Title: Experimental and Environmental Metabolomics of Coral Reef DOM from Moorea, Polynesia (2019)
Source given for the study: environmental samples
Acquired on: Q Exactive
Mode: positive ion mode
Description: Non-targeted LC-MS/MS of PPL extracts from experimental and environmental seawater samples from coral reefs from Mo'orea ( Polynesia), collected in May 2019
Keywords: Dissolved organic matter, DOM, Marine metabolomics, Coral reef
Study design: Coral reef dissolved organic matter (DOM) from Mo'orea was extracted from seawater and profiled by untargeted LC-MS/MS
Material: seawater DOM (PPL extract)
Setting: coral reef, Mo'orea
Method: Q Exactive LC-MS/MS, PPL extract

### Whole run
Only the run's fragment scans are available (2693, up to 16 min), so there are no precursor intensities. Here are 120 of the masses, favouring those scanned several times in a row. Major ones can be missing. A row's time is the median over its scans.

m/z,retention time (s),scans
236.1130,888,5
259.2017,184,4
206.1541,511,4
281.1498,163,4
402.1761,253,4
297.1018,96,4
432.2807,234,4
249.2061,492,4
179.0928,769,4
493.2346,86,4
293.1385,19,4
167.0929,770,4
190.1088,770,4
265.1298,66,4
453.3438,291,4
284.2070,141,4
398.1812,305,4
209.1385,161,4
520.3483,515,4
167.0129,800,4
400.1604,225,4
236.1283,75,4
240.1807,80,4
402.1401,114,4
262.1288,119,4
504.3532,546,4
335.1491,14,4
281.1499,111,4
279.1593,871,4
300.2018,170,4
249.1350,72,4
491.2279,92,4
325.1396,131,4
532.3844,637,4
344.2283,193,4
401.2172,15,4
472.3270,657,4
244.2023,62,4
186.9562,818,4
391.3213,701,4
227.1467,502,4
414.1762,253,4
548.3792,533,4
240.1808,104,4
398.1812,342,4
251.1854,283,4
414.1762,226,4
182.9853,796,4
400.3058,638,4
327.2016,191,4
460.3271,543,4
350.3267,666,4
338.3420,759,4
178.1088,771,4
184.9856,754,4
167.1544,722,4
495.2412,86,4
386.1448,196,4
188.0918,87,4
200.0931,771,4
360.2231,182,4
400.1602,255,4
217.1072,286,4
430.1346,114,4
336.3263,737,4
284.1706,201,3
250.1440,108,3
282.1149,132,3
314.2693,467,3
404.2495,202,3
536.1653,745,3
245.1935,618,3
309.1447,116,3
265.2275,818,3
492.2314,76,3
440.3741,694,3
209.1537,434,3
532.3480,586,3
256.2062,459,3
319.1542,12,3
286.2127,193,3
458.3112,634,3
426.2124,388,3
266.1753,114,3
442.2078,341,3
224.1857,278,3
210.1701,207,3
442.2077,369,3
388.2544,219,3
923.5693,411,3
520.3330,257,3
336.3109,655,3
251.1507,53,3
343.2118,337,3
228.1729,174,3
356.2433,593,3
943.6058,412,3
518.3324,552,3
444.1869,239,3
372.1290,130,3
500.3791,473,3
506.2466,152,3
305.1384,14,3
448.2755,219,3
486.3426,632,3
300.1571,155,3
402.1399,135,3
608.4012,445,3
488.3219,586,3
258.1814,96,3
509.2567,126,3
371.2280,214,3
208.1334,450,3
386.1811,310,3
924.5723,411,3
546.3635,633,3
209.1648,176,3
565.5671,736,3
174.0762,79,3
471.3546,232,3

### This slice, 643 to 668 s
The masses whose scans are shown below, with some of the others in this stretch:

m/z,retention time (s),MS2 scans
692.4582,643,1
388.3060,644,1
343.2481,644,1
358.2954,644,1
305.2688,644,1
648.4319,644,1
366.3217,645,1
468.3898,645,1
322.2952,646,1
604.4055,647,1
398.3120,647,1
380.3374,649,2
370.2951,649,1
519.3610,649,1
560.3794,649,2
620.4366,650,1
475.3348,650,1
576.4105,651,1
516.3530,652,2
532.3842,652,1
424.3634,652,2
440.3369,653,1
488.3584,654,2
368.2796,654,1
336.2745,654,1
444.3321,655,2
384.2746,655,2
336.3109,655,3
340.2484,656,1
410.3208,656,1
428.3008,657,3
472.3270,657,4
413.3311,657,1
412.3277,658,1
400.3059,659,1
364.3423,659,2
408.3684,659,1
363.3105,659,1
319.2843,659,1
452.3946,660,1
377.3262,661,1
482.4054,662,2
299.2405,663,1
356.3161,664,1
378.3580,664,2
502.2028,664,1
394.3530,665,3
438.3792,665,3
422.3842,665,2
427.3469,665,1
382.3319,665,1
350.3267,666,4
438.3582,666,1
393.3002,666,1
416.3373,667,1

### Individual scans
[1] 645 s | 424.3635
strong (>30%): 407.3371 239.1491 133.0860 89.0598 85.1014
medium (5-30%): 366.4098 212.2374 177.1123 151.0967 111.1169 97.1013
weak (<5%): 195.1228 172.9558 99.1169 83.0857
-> Likely Laureth-5, CCCCCCCCCCCCOCCOCCOCCOCCOCCO or a close isomer (C22H46O6, [M+NH4]+). Confidence 0.81. Class: Organooxygen compounds.
Peaks:
  85.1014 = C6H13+
  97.1013 = C7H13+
  99.1169 = C7H15+
  111.1169 = C8H15+
  151.0967 = C6H15O4+
  195.1228 = C8H19O5+
  212.2374 = C14H30N+
  239.1491 = C10H23O6+
  407.3371 = C22H47O6+ (NH3 lost)

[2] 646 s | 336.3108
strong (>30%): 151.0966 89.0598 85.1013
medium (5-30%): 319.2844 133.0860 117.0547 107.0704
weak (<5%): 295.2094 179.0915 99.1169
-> Likely Triethylene Glycol Monododecyl Ether, CCCCCCCCCCCCOCCOCCOCCO or a close isomer (C18H38O4, [M+NH4]+). Confidence 0.72. Class: Organooxygen compounds.
Peaks:
  85.1013 = C6H13+
  107.0704 = C4H11O3+
  117.0547 = C5H9O3+
  151.0966 = C6H15O4+
  319.2844 = C18H39O4+ (NH3 lost)

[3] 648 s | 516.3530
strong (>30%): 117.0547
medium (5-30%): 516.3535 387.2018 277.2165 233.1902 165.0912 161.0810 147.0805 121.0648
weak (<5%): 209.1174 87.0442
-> C27H50NO8+; most likely C27H46O8 as [M+NH4]+. No structure assigned. Confidence 1.00. Class: Benzene and substituted derivatives.
Chance of each structure for C27H46O8 [M+NH4]+:
  COC(=O)COCCOCCOCCOCCOCCOc1ccc(C(C)(C)CC(C)(C)C)cc1 (in silico), p=0.23
  none of these, p=0.77
Peaks:
  87.0442 = C4H7O2+
  117.0547 = C5H9O3+
  121.0648 = C8H9O+
  147.0805 = C10H11O+
  161.0810 = C7H13O4+
  165.0912 = C10H13O2+
  209.1174 = C12H17O3+
  233.1902 = C16H25O+
  277.2165 = C18H29O2+
  387.2018 = C19H31O8+
  516.3535 = C27H50NO8+ (precursor)

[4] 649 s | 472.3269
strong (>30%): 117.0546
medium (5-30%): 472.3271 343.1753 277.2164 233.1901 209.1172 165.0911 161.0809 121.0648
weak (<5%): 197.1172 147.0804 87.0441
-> Ion formula C25H46NO7+; adduct and structure open. Confidence 1.00. Class: Benzene and substituted derivatives.
Peaks:
  87.0441 = C4H7O2+
  117.0546 = C5H9O3+
  121.0648 = C8H9O+
  147.0804 = C10H11O+
  161.0809 = C7H13O4+
  165.0911 = C10H13O2+
  209.1172 = C12H17O3+
  233.1901 = C16H25O+
  277.2164 = C18H29O2+
  343.1753 = C17H27O7+
  472.3271 = C25H46NO7+ (precursor)

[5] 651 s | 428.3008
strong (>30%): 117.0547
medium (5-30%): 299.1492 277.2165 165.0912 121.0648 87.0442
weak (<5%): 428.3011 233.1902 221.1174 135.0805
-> Ion formula C23H42NO6+; adduct and structure open. Confidence 1.00. Class: Benzene and substituted derivatives.
Peaks:
  87.0442 = C4H7O2+
  117.0547 = C5H9O3+
  121.0648 = C8H9O+
  165.0912 = C10H13O2+
  233.1902 = C16H25O+
  277.2165 = C18H29O2+
  299.1492 = C15H23O6+
  428.3011 = C23H42NO6+ (precursor)

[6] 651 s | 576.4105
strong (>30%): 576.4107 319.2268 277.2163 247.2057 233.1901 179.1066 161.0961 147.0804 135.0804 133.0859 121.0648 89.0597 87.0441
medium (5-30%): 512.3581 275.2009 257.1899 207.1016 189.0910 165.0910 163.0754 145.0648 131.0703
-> Tentatively CCCCCCCCc1ccc(OCCOCCOCCOCCOCCOCCOCCOCCO)cc1 or a related isomer (C30H54O9, [M+NH4]+). Confidence 0.51. Class: Phenol ethers.
Chance of each structure for C30H54O9 [M+NH4]+:
  CCCCCCCCc1ccc(OCCOCCOCCOCCOCCOCCOCCOCCO)cc1, p=0.27
  CCCCCCCCc1ccccc1OCCOCCOCCOCCOCCOCCOCCOCCO, p=0.05
  Anapoe-X-114, CC(C)(C)CC(C)(C)c1ccc(OCCOCCOCCOCCOCCOCCOCCOCCO)cc1, p=0.03
  none of these, p=0.65
Peaks:
  87.0441 = C4H7O2+
  89.0597 = C4H9O2+
  121.0648 = C8H9O+
  131.0703 = C6H11O3+
  133.0859 = C6H13O3+
  135.0804 = C9H11O+
  145.0648 = C10H9O+
  147.0804 = C10H11O+
  161.0961 = C11H13O+
  163.0754 = C10H11O2+
  165.0910 = C10H13O2+
  179.1066 = C11H15O2+
  189.0910 = C12H13O2+
  207.1016 = C12H15O3+
  233.1901 = C16H25O+
  247.2057 = C17H27O+
  257.1899 = C18H25O+
  275.2009 = C18H27O2+
  277.2163 = C18H29O2+
  512.3581 = C28H50NO7+
  576.4107 = C30H58NO9+ (precursor)

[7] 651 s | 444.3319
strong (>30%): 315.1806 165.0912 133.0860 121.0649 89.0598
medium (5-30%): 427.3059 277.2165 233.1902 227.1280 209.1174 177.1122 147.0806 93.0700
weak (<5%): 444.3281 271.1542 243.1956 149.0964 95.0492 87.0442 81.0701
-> [M+NH4]+ of C24H42O6, probably CC(C)(C)CC(C)(C)c1ccc(OCCOCCOCCOCCOCCO)cc1. Confidence 0.76. Class: Benzene and substituted derivatives.
Chance of each structure for C24H42O6 [M+NH4]+:
  CC(C)(C)CC(C)(C)c1ccc(OCCOCCOCCOCCOCCO)cc1, p=0.76
  none of these, p=0.24
Peaks:
  87.0442 = C4H7O2+
  93.0700 = C7H9+
  121.0649 = C8H9O+
  147.0806 = C10H11O+
  165.0912 = C10H13O2+
  209.1174 = C12H17O3+
  227.1280 = C12H19O4+
  233.1902 = C16H25O+ (piece *CCOc1ccc(C(C)(C)CC(C)(C)C)cc1)
  315.1806 = C16H27O6+ (piece *c1ccc(OCCOCCOCCOCCOCCO)cc1)
  427.3059 = C24H43O6+ (NH3 lost)
  444.3281 = C24H46NO6+ (precursor)

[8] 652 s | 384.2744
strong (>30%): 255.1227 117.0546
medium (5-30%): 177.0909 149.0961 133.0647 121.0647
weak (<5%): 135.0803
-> C21H38NO5+; most likely C21H34O5 as [M+NH4]+. No structure assigned. Confidence 0.99. Class: Benzene and substituted derivatives.
Chance of each structure for C21H34O5 [M+NH4]+:
  COC(=O)COCCOCCOc1ccc(C(C)(C)CC(C)(C)C)cc1 (in silico), p=0.17
  none of these, p=0.83
Peaks:
  117.0546 = C5H9O3+
  121.0647 = C8H9O+
  133.0647 = C9H9O+
  149.0961 = C10H13O+
  177.0909 = C11H13O2+
  255.1227 = C13H19O5+

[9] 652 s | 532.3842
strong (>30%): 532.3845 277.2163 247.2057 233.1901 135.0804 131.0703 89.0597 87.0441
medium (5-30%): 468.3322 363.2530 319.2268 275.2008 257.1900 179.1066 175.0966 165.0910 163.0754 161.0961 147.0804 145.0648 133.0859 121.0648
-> Ion formula probably C28H54NO8+. Confidence 0.53.
Chance of each structure for C28H50O8 [M+NH4]+:
  CC(C)(C)CC(C)(C)c1ccc(OCCOCCOCCOCCOCCOCCOCCO)cc1, p=0.10
  CCCCCCCCc1ccc(OCCOCCOCCOCCOCCOCCOCCO)cc1, p=0.06
  none of these, p=0.84
Peaks:
  87.0441 = C4H7O2+
  121.0648 = C8H9O+
  131.0703 = C6H11O3+
  135.0804 = C9H11O+
  145.0648 = C10H9O+
  147.0804 = C10H11O+
  161.0961 = C11H13O+
  163.0754 = C10H11O2+
  165.0910 = C10H13O2+
  175.0966 = C8H15O4+
  179.1066 = C11H15O2+
  233.1901 = C16H25O+
  247.2057 = C17H27O+
  257.1900 = C18H25O+
  275.2008 = C18H27O2+
  277.2163 = C18H29O2+
  468.3322 = C26H46NO6+
  532.3845 = C28H54NO8+ (precursor)

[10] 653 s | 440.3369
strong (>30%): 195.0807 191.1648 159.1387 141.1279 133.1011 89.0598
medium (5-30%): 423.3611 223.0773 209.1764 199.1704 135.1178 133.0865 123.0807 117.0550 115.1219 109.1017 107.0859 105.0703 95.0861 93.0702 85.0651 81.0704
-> Ion formula probably C25H46NO5+. Confidence 0.81.
Peaks:
  81.0704 = C6H9+
  85.0651 = C5H9O+
  93.0702 = C7H9+
  95.0861 = C7H11+
  105.0703 = C8H9+
  107.0859 = C8H11+
  109.1017 = C8H13+
  117.0550 = C5H9O3+
  123.0807 = C8H11O+
  133.1011 = C10H13+
  135.1178 = C10H15+
  141.1279 = C9H17O+
  159.1387 = C9H19O2+
  191.1648 = C10H23O3+
  195.0807 = C14H11O+
  199.1704 = C12H23O2+

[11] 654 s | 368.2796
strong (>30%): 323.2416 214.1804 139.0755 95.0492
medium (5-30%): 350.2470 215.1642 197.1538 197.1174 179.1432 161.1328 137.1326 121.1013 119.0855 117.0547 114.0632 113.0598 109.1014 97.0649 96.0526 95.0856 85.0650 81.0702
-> Ion formula probably C21H38NO4+. This scan alone may not settle the call. Confidence 0.82.
Peaks:
  81.0702 = C6H9+
  85.0650 = C5H9O+
  95.0492 = C6H7O+
  95.0856 = C7H11+
  97.0649 = C6H9O+
  109.1014 = C8H13+
  113.0598 = C6H9O2+
  117.0547 = C5H9O3+
  119.0855 = C9H11+
  121.1013 = C9H13+
  137.1326 = C10H17+
  139.0755 = C8H11O2+
  161.1328 = C12H17+
  179.1432 = C12H19O+
  197.1174 = C11H17O3+
  197.1538 = C12H21O2+
  214.1804 = C12H24NO2+
  215.1642 = C12H23O3+

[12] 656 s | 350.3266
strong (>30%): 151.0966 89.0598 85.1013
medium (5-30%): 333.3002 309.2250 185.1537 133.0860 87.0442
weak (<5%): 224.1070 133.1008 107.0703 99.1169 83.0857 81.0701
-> Tentatively 2-[2-(2-tridecoxyethoxy)ethoxy]ethanol, CCCCCCCCCCCCCOCCOCCOCCO or a related isomer (C19H40O4, [M+NH4]+). Confidence 0.56. Class: Organooxygen compounds.
Peaks:
  81.0701 = C6H9+
  85.1013 = C6H13+
  87.0442 = C4H7O2+
  107.0703 = C4H11O3+
  151.0966 = C6H15O4+
  185.1537 = C11H21O2+
  333.3002 = C19H41O4+ (NH3 lost)

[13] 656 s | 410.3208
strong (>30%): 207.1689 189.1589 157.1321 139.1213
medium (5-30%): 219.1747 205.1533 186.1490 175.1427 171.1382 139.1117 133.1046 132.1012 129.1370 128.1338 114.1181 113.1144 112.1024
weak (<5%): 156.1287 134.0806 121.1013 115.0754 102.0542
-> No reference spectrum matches. No formula scored well. Small ions: 171.1382 C10H19O2+, 139.1117 C9H15O+.

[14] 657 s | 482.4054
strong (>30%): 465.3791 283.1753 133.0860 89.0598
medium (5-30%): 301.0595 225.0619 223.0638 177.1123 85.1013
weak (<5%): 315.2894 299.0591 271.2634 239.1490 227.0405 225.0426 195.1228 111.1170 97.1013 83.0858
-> C25H56NO7+; most likely C25H52O7 as [M+NH4]+. No structure assigned. Confidence 0.97. Class: Organooxygen compounds.
Peaks:
  85.1013 = C6H13+
  111.1170 = C8H15+
  283.1753 = C12H27O7+
  465.3791 = C25H53O7+ (NH3 lost)

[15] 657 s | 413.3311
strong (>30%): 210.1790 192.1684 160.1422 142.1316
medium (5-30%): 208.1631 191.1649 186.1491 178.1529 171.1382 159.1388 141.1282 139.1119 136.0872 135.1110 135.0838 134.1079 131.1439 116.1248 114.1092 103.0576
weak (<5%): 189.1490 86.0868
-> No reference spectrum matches. No formula scored well. Small ions: 171.1382 C10H19O2+, 139.1119 C9H15O+, 136.0872 C7H10N3+.

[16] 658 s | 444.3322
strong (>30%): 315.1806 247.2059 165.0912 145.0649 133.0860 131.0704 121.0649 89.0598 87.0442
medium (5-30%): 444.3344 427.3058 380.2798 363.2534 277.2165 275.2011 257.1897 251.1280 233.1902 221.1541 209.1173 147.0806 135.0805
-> Ion formula C24H46NO6+; adduct and structure open. Confidence 0.99.
Peaks:
  87.0442 = C4H7O2+
  121.0649 = C8H9O+
  131.0704 = C6H11O3+
  135.0805 = C9H11O+
  145.0649 = C10H9O+
  147.0806 = C10H11O+
  165.0912 = C10H13O2+
  209.1173 = C12H17O3+
  221.1541 = C14H21O2+
  233.1902 = C16H25O+
  315.1806 = C16H27O6+
  363.2534 = C22H35O4+
  380.2798 = C22H38NO4+
  427.3058 = C24H43O6+ (NH3 lost)
  444.3344 = C24H46NO6+ (precursor)

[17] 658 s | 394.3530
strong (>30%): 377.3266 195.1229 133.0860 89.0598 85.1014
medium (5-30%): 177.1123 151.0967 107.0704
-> C21H48NO5+; most likely C21H44O5 as [M+NH4]+. No structure assigned. Confidence 0.99. Class: Organooxygen compounds.
Chance of each structure for C21H44O5 [M+NH4]+:
  2-[2-[2-(2-tridecoxyethoxy)ethoxy]ethoxy]ethanol, CCCCCCCCCCCCCOCCOCCOCCOCCO, p=0.39
  2-[2-[2-[2-(11-methyldodecoxy)ethoxy]ethoxy]ethoxy]ethanol, CC(C)CCCCCCCCCCOCCOCCOCCOCCO, p=0.11
  CCCCCCCCCC(C)CCOCCOCCOCCOCCO (in silico), p=0.03
  none of these, p=0.47
Peaks:
  85.1014 = C6H13+
  107.0704 = C4H11O3+
  151.0967 = C6H15O4+
  195.1229 = C8H19O5+
  377.3266 = C21H45O5+ (NH3 lost)

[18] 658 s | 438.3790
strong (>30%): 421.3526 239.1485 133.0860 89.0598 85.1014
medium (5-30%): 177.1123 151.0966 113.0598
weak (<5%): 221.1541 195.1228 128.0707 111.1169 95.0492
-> C23H52NO6+; most likely C23H48O6 as [M+NH4]+. No structure assigned. Confidence 0.99. Class: Organooxygen compounds.
Peaks:
  85.1014 = C6H13+
  95.0492 = C6H7O+
  111.1169 = C8H15+
  113.0598 = C6H9O2+
  151.0966 = C6H15O4+
  195.1228 = C8H19O5+
  221.1541 = C14H21O2+
  239.1485 = C10H23O6+
  421.3526 = C23H49O6+ (NH3 lost)

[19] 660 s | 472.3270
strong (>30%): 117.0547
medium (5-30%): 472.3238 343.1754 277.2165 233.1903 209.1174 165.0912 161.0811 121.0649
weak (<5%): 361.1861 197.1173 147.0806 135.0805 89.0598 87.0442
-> C25H46NO7+; most likely C25H42O7 as [M+NH4]+. No structure assigned. Confidence 0.99. Class: Benzene and substituted derivatives.
Chance of each structure for C25H42O7 [M+NH4]+:
  COC(=O)COCCOCCOCCOCCOc1ccc(C(C)(C)CC(C)(C)C)cc1 (in silico), p=0.21
  CCCCCCCCc1ccc(OCCOCCOCCOCCOCC(=O)OC)cc1, p=0.04
  none of these, p=0.75
Peaks:
  117.0547 = C5H9O3+
  121.0649 = C8H9O+
  135.0805 = C9H11O+
  147.0806 = C10H11O+
  161.0811 = C7H13O4+
  165.0912 = C10H13O2+
  209.1174 = C12H17O3+
  233.1903 = C16H25O+
  277.2165 = C18H29O2+
  343.1754 = C17H27O7+
  472.3238 = C25H46NO7+ (precursor)

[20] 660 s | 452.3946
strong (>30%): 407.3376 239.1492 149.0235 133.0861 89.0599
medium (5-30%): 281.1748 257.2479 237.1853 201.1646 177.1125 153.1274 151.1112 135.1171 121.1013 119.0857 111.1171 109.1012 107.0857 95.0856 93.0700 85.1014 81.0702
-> Tentatively CCCCCCCCCCCCCCOCCOCCOCCOCCOCCO or a related isomer (C24H50O6, [M+NH4]+). Confidence 0.51. Class: Organooxygen compounds.
Chance of each structure for C24H50O6 [M+NH4]+:
  CCCCCCCCCCCCCCOCCOCCOCCOCCOCCO, p=0.27
  none of these, p=0.73
Peaks:
  81.0702 = C6H9+
  85.1014 = C6H13+
  93.0700 = C7H9+
  95.0856 = C7H11+
  107.0857 = C8H11+
  109.1012 = C8H13+
  111.1171 = C8H15+
  119.0857 = C9H11+
  121.1013 = C9H13+
  135.1171 = C10H15+
  151.1112 = C10H15O+
  153.1274 = C10H17O+
  201.1646 = C15H21+
  237.1853 = C15H25O2+
  239.1492 = C10H23O6+
  407.3376 = C22H47O6+ (C2H7N lost)

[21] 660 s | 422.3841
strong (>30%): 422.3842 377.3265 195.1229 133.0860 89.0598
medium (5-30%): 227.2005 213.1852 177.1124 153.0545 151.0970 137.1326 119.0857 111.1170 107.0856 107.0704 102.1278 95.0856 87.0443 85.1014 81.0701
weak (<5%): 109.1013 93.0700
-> C23H52NO5+; most likely C23H48O5 as [M+NH4]+. No structure assigned. Confidence 0.95. Class: Organooxygen compounds.
Chance of each structure for C23H48O5 [M+NH4]+:
  2-[2-[2-(2-pentadecoxyethoxy)ethoxy]ethoxy]ethanol, CCCCCCCCCCCCCCCOCCOCCOCCOCCO, p=0.45
  CCCCCCCCCCCC(C)CCOCCOCCOCCOCCO (in silico), p=0.03
  none of these, p=0.52
Peaks:
  81.0701 = C6H9+
  85.1014 = C6H13+
  87.0443 = C4H7O2+
  93.0700 = C7H9+
  95.0856 = C7H11+
  107.0704 = C4H11O3+
  107.0856 = C8H11+
  109.1013 = C8H13+
  111.1170 = C8H15+
  119.0857 = C9H11+
  137.1326 = C10H17+
  151.0970 = C6H15O4+
  195.1229 = C8H19O5+
  213.1852 = C13H25O2+
  227.2005 = C14H27O2+
  377.3265 = C21H45O5+ (C2H7N lost)
  422.3842 = C23H52NO5+ (precursor)

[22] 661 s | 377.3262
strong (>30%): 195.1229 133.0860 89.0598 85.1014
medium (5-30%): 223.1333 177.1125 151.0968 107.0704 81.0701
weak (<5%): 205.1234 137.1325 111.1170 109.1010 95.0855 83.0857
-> Appears at about the same time as scan 17, and the two masses fit one molecule, C21H44O5, as [M+NH4]+ there and [M+H]+ here. Tentatively 2-[2-[2-(2-tridecoxyethoxy)ethoxy]ethoxy]ethanol, CCCCCCCCCCCCCOCCOCCOCCOCCO or a related isomer (C21H44O5, [M+H]+). Confidence 0.61. Class: Organooxygen compounds.
Peaks:
  81.0701 = C6H9+
  85.1014 = C6H13+
  95.0855 = C7H11+
  107.0704 = C4H11O3+
  111.1170 = C8H15+
  151.0968 = C6H15O4+
  195.1229 = C8H19O5+

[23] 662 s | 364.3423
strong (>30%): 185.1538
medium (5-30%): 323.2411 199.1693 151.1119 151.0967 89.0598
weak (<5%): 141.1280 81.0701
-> Ion formula probably C20H46NO4+. Confidence 0.53.
Chance of each structure for C20H42O4 [M+NH4]+:
  2-[2-(2-tetradecoxyethoxy)ethoxy]ethanol, CCCCCCCCCCCCCCOCCOCCOCCO, p=0.27
  none of these, p=0.73
Peaks:
  151.0967 = C6H15O4+
  151.1119 = C10H15O+
  185.1538 = C11H21O2+
  199.1693 = C12H23O2+

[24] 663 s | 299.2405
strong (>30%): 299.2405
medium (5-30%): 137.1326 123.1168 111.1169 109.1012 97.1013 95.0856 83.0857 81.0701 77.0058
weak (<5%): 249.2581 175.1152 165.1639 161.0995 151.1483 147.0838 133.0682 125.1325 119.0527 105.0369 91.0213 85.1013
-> C18H35OS+; most likely C18H34OS as [M+H]+. No structure assigned. Confidence 0.91.
Peaks:
  77.0058 = C2H5OS+
  81.0701 = C6H9+
  83.0857 = C6H11+
  85.1013 = C6H13+
  91.0213 = C3H7OS+
  95.0856 = C7H11+
  97.1013 = C7H13+
  105.0369 = C4H9OS+
  109.1012 = C8H13+
  111.1169 = C8H15+
  119.0527 = C5H11OS+
  123.1168 = C9H15+
  125.1325 = C9H17+
  133.0682 = C6H13OS+
  137.1326 = C10H17+
  147.0838 = C7H15OS+
  151.1483 = C11H19+
  161.0995 = C8H17OS+
  165.1639 = C12H21+
  175.1152 = C9H19OS+
  249.2581 = C18H33+ (H2OS lost)
  299.2405 = C18H35OS+ (precursor)

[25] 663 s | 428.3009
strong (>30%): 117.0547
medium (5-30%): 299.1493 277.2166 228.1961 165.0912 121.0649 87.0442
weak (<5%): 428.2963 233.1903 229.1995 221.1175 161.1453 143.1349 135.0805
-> C23H42NO6+; most likely C23H38O6 as [M+NH4]+. No structure assigned. Confidence 0.97. Class: Benzene and substituted derivatives.
Chance of each structure for C23H38O6 [M+NH4]+:
  COC(=O)COCCOCCOCCOc1ccc(C(C)(C)CC(C)(C)C)cc1 (in silico), p=0.20
  CCCCCCCCc1ccc(OCCOCCOCCOCC(=O)OC)cc1, p=0.04
  none of these, p=0.76
Peaks:
  87.0442 = C4H7O2+
  117.0547 = C5H9O3+
  121.0649 = C8H9O+
  165.0912 = C10H13O2+
  228.1961 = C13H26NO2+
  233.1903 = C16H25O+
  277.2166 = C18H29O2+
  299.1493 = C15H23O6+
  428.2963 = C23H42NO6+ (precursor)

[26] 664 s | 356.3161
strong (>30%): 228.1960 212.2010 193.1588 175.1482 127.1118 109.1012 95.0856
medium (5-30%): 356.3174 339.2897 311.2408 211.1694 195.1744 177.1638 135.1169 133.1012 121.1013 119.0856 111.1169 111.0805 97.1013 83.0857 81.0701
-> Ion formula C21H42NO3+; adduct and structure open. Confidence 0.94.
Peaks:
  81.0701 = C6H9+
  83.0857 = C6H11+
  95.0856 = C7H11+
  97.1013 = C7H13+
  109.1012 = C8H13+
  111.0805 = C7H11O+
  111.1169 = C8H15+
  119.0856 = C9H11+
  121.1013 = C9H13+
  127.1118 = C8H15O+
  133.1012 = C10H13+
  135.1169 = C10H15+
  175.1482 = C13H19+
  177.1638 = C13H21+
  193.1588 = C13H21O+
  195.1744 = C13H23O+
  211.1694 = C13H23O2+
  212.2010 = C13H26NO+
  228.1960 = C13H26NO2+
  339.2897 = C21H39O3+ (NH3 lost)
  356.3174 = C21H42NO3+ (precursor)

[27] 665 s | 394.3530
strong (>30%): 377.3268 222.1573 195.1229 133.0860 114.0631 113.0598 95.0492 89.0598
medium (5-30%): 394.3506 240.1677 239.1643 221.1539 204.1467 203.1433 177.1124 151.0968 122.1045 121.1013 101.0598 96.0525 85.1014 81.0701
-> Elutes with scan 22, and together they fit one molecule, C21H44O5, as [M+H]+ there and [M+NH4]+ here. That would make the ion C21H48NO5+.
Peaks:
  81.0701 = C6H9+
  85.1014 = C6H13+
  95.0492 = C6H7O+
  101.0598 = C5H9O2+
  113.0598 = C6H9O2+
  121.1013 = C9H13+
  151.0968 = C6H15O4+
  195.1229 = C8H19O5+
  377.3268 = C21H45O5+ (NH3 lost)
  394.3506 = C21H48NO5+ (precursor)

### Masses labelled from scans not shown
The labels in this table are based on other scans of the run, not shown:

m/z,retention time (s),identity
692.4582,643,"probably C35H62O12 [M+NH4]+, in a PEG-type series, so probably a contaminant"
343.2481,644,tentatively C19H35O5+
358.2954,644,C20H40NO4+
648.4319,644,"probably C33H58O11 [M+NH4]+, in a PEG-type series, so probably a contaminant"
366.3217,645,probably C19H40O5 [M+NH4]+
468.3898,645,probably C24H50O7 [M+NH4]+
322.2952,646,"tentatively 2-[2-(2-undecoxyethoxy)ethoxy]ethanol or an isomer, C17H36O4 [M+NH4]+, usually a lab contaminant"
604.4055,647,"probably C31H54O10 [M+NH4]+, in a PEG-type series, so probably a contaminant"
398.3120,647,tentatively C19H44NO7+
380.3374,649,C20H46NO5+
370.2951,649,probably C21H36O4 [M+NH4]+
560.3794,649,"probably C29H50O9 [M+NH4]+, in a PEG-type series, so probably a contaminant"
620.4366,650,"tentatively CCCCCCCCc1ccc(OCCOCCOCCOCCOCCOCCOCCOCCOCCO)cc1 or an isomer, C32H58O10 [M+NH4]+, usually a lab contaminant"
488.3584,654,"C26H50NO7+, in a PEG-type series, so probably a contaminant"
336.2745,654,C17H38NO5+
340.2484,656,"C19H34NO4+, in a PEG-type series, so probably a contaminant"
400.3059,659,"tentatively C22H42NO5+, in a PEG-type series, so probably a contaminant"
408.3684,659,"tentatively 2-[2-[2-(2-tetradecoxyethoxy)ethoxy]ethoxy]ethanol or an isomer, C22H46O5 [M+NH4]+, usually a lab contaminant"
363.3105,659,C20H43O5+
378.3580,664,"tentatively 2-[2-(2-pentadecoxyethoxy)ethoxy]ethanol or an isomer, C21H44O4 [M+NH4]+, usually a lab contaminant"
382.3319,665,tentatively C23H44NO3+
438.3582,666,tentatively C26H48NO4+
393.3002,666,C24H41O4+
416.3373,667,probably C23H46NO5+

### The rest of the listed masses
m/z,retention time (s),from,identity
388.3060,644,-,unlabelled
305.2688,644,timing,"probably [M+H]+ of the molecule that gives 322.2952 (tentatively 2-[2-(2-undecoxyethoxy)ethoxy]ethanol or an isomer), usually a lab contaminant"
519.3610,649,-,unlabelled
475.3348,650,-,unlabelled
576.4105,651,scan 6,"tentatively CCCCCCCCc1ccc(OCCOCCOCCOCCOCCOCCOCCOCCO)cc1 or an isomer, C30H54O9 [M+NH4]+, usually a lab contaminant"
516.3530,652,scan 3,"probably C27H46O8 [M+NH4]+, in a PEG-type series, so probably a contaminant"
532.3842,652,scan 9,"tentatively C28H54NO8+, in a PEG-type series, so probably a contaminant"
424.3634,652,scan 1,"likely Laureth-5 or an isomer, C22H46O6 [M+NH4]+, usually a lab contaminant"
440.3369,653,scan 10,tentatively C25H46NO5+
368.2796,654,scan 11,tentatively C21H38NO4+
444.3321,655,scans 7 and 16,"likely CC(C)(C)CC(C)(C)c1ccc(OCCOCCOCCOCCOCCO)cc1, C24H42O6 [M+NH4]+, usually a lab contaminant"
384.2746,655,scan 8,"probably C21H34O5 [M+NH4]+, in a PEG-type series, so probably a contaminant"
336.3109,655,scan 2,"likely Triethylene Glycol Monododecyl Ether or an isomer, C18H38O4 [M+NH4]+, usually a lab contaminant"
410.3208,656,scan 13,unlabelled
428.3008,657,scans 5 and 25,"probably C23H38O6 [M+NH4]+, in a PEG-type series, so probably a contaminant"
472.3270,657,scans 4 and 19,"probably C25H42O7 [M+NH4]+, in a PEG-type series, so probably a contaminant"
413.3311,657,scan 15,unlabelled
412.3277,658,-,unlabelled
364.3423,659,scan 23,"tentatively C20H46NO4+, in a PEG-type series, so probably a contaminant"
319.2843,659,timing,"probably [M+H]+ of the molecule that gives 336.3109 (likely Triethylene Glycol Monododecyl Ether or an isomer), usually a lab contaminant"
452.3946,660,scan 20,"tentatively CCCCCCCCCCCCCCOCCOCCOCCOCCOCCO or an isomer, C24H50O6 [M+NH4]+, usually a lab contaminant"
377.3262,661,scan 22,"tentatively 2-[2-[2-(2-tridecoxyethoxy)ethoxy]ethoxy]ethanol or an isomer, C21H44O5 [M+H]+, usually a lab contaminant"
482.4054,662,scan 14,"probably C25H52O7 [M+NH4]+, in a PEG-type series, so probably a contaminant"
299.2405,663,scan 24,probably C18H34OS [M+H]+
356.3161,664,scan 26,C21H42NO3+
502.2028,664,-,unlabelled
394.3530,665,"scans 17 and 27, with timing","probably [M+NH4]+ of the molecule that gives 377.3262 (C21H44O5), usually a lab contaminant"
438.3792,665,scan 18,"probably C23H48O6 [M+NH4]+, in a PEG-type series, so probably a contaminant"
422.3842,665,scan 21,probably C23H48O5 [M+NH4]+
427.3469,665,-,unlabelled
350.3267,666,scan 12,"tentatively 2-[2-(2-tridecoxyethoxy)ethoxy]ethanol or an isomer, C19H40O4 [M+NH4]+, usually a lab contaminant"

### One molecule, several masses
- At 646 s, 2 masses probably come from one molecule, tentatively 2-[2-(2-undecoxyethoxy)ethoxy]ethanol or an isomer (C17H36O4), usually a lab contaminant: 322.2952 [M+NH4]+ and 305.2688 [M+H]+.
- At 655 s, 2 masses probably come from one molecule, likely Triethylene Glycol Monododecyl Ether or an isomer (C18H38O4), usually a lab contaminant: 336.3109 [M+NH4]+ and 319.2843 [M+H]+.
- At 661 s, 2 masses probably come from one molecule, tentatively 2-[2-[2-(2-tridecoxyethoxy)ethoxy]ethoxy]ethanol or an isomer (C21H44O5), usually a lab contaminant: 377.3262 [M+H]+ and 394.3530 [M+NH4]+.